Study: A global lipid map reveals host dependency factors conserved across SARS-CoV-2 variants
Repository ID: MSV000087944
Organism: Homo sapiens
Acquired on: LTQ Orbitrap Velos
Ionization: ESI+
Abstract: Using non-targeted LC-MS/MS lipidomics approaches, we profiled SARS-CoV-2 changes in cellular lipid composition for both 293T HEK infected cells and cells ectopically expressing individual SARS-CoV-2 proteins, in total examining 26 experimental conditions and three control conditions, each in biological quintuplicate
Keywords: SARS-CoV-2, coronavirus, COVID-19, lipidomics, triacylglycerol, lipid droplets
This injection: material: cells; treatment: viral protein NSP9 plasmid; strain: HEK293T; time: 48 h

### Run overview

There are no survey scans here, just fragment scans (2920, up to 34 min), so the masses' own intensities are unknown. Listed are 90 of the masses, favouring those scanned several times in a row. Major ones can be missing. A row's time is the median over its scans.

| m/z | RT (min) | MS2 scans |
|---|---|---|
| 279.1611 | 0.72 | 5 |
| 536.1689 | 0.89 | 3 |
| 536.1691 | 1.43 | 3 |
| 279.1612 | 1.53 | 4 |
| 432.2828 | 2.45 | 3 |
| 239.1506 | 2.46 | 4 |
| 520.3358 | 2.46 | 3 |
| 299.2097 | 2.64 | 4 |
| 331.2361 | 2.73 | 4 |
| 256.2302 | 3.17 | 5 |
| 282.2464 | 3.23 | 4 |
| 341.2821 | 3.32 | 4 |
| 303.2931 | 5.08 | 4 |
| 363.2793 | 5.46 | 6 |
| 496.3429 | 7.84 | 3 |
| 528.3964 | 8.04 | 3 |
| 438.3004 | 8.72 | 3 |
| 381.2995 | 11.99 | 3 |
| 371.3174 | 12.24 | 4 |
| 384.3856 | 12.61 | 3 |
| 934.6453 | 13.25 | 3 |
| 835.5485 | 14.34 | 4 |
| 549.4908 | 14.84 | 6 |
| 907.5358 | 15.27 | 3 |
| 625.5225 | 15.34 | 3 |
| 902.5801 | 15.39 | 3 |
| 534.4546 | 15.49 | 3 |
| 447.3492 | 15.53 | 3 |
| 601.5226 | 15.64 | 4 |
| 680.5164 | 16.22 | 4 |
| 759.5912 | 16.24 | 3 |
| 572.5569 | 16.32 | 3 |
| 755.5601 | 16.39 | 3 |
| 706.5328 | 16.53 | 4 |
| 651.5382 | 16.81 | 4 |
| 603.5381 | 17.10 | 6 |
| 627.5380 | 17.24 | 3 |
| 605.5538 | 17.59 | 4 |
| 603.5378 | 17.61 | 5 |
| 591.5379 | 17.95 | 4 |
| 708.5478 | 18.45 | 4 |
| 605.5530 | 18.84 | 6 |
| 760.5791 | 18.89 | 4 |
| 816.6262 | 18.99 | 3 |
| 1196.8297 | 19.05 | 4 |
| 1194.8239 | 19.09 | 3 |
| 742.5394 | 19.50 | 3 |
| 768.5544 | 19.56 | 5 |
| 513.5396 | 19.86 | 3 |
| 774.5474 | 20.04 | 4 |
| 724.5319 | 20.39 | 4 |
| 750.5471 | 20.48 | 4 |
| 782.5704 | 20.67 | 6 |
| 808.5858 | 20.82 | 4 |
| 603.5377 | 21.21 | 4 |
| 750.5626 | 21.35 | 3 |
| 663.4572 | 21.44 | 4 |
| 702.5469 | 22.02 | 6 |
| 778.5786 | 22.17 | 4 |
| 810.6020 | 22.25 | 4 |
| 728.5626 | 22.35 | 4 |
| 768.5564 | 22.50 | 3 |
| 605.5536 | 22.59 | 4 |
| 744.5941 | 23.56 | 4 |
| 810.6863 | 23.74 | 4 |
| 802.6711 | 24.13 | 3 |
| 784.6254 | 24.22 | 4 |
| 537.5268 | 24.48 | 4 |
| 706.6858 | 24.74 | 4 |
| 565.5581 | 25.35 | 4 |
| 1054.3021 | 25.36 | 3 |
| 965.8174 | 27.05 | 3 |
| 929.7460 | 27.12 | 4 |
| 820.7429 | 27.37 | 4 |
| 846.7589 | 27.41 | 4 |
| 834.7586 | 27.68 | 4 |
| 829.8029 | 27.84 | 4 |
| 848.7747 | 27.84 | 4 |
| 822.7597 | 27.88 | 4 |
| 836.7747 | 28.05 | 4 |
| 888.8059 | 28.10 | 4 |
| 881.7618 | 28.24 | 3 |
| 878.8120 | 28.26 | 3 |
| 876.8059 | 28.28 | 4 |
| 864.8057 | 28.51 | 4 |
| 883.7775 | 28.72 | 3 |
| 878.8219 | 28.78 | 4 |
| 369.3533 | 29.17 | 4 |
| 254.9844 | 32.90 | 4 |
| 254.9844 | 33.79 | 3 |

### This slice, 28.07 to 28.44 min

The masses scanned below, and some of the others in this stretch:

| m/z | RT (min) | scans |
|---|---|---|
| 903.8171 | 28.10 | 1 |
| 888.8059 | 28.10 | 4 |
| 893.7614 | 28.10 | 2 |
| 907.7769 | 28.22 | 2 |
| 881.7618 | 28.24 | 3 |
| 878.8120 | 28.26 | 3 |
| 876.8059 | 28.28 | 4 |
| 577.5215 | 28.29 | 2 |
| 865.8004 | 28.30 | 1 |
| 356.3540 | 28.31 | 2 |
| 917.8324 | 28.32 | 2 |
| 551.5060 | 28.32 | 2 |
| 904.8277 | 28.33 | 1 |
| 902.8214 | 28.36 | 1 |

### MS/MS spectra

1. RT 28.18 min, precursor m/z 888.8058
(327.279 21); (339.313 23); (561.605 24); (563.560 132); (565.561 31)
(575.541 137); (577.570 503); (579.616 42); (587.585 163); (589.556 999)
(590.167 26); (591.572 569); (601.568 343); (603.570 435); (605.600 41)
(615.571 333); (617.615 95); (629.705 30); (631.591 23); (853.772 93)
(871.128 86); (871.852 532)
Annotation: Best ion formula, uncertain: C56H106NO6+.

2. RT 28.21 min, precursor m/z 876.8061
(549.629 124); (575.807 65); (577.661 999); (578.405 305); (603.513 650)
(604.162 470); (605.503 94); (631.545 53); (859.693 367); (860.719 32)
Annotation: Best ion formula, uncertain: C55H106NO6+. Much of the strong signal is not assigned to this ion.

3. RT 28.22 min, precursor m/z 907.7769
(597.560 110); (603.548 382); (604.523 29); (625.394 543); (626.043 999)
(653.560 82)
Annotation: Composition C57H104NaO6+; not identified further. A better scan would help confirm this.

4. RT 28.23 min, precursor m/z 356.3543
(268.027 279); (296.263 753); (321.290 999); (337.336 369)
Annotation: Composition C22H46NO2+; not identified further. Much of the strong signal is not assigned to this ion.

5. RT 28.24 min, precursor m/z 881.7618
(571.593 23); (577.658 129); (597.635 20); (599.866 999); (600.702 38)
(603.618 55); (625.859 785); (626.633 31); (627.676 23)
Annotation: Composition C55H102NaO6+; not identified further. A better scan would help confirm this. Much of the strong signal is not assigned to this ion.

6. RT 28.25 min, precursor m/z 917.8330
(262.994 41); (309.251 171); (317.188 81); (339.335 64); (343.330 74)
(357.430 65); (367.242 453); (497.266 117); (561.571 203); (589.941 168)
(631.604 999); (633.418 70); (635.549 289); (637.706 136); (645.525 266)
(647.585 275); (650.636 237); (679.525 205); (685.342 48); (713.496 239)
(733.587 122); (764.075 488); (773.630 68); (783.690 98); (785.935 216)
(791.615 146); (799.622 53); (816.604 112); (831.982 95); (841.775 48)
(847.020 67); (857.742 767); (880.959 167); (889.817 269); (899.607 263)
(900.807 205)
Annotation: Best ion formula, uncertain: C57H109N2O6+. Another ion of the same compound would help confirm this.

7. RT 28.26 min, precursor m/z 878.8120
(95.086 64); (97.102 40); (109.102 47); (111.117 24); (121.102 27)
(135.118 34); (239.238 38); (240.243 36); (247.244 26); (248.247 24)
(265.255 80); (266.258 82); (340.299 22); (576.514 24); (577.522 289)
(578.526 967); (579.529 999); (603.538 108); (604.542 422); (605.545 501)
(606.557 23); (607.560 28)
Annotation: Best ion formula, uncertain: C55H106NO6+. The selected precursor is its M+2 isotope peak.

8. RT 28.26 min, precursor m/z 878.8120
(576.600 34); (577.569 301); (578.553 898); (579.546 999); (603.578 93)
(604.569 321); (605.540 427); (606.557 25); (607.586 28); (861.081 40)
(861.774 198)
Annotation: Best ion formula, uncertain: C55H106NO6+. The selected precursor is its M+2 isotope peak.

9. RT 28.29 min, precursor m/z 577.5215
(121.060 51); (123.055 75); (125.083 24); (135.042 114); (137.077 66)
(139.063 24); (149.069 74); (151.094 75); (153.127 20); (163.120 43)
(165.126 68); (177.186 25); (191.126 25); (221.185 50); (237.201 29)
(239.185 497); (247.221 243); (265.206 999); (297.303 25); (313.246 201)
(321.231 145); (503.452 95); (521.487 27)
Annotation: Best ion formula, uncertain: C37H69O4+. A better scan would help confirm this. Much of the strong signal is not assigned to this ion.

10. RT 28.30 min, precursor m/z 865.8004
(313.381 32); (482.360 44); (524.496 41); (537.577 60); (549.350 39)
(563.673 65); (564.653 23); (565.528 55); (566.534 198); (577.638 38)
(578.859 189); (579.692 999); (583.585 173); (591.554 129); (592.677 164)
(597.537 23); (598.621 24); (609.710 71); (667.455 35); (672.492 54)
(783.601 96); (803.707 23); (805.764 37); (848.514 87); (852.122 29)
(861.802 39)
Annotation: Best ion formula, uncertain: C53H105N2O6+. A better scan would help confirm this.

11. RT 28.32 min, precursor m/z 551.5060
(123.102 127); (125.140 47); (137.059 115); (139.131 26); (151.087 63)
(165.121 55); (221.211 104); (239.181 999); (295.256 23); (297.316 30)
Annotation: Composition C35H67O4+; not identified further. Class: Glycerolipids. A better scan would help confirm this.
Peak formulas, by exact mass: 239.181 C18H23+

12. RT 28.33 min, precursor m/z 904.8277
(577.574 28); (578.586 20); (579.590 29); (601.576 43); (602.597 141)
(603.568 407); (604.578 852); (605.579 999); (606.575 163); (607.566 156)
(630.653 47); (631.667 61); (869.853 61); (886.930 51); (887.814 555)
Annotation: Composition C57H108NO6+; not identified further. The selected precursor is its M+2 isotope peak.

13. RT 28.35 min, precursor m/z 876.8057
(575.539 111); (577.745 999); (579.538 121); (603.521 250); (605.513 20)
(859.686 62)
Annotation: Best ion formula, uncertain: C55H106NO6+.

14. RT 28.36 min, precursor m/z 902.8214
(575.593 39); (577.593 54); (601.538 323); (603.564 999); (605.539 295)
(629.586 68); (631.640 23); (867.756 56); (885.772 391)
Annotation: Composition C57H108NO6+; not identified further.

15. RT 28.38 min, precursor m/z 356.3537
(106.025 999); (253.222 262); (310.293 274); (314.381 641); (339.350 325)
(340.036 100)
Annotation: Ion C22H46NO2+, likely [M+H]+ of C22H45NO2; structure open. Much of the strong signal is not assigned to this ion.

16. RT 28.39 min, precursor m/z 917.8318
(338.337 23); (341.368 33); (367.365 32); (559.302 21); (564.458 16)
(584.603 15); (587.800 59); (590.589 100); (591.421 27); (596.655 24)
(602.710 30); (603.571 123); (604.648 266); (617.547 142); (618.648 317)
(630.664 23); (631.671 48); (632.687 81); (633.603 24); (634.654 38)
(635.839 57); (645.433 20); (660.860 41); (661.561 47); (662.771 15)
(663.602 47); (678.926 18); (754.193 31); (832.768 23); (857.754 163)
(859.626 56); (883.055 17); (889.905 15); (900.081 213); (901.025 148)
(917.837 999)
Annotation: Best ion formula, uncertain: C57H109N2O6+. Another ion of the same compound would help confirm this.

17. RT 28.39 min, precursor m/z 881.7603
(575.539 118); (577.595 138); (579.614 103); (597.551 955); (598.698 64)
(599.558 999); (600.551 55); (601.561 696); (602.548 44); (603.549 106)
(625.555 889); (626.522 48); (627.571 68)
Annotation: Composition C55H102NaO6+; not identified further. Class: Glycerolipids. A better scan would help confirm this.
Peak formulas, by exact mass: 575.539 C36H72NaO3+; 577.595 C39H77O2+; 597.551 C37H73O5+; 625.555 C40H74NaO3+; 627.571 C40H76NaO3+

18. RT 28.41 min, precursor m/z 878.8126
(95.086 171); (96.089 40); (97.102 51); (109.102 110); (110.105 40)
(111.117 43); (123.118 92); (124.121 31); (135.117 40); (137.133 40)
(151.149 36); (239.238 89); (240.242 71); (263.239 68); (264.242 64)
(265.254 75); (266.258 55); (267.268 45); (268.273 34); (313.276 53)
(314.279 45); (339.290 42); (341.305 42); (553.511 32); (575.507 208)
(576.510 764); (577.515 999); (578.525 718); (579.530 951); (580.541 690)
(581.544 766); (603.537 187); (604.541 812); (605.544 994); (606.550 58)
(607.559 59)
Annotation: Composition C55H106NO6+; not identified further. The selected precursor is its M+2 isotope peak.

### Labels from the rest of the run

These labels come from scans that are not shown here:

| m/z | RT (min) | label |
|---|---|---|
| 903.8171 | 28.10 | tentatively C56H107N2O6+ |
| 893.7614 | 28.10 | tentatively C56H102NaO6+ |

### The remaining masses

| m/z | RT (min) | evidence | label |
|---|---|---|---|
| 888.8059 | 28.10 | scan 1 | tentatively C56H106NO6+ |
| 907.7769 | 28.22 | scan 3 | probably C57H104NaO6+ |
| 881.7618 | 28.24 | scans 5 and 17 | probably C55H102NaO6+ (the spectrum may be mixed) |
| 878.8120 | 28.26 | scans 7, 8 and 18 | perhaps an isotope peak of C55H106NO6+ |
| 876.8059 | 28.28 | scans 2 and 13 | tentatively C55H106NO6+ (the spectrum may be mixed) |
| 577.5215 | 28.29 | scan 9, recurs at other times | tentatively C37H69O4+ (the spectrum may be mixed) (perhaps background, or a peak's tail) |
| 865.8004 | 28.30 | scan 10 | tentatively C53H105N2O6+ |
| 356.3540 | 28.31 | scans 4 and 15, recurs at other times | probably C22H45NO2 [M+H]+ (the spectrum may be mixed) (perhaps background, or a peak's tail) |
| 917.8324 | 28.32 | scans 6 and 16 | tentatively C57H109N2O6+ |
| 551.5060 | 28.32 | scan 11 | probably C35H67O4+ |
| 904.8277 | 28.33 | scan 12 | perhaps an isotope peak of C57H108NO6+ |
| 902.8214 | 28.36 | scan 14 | probably C57H108NO6+ |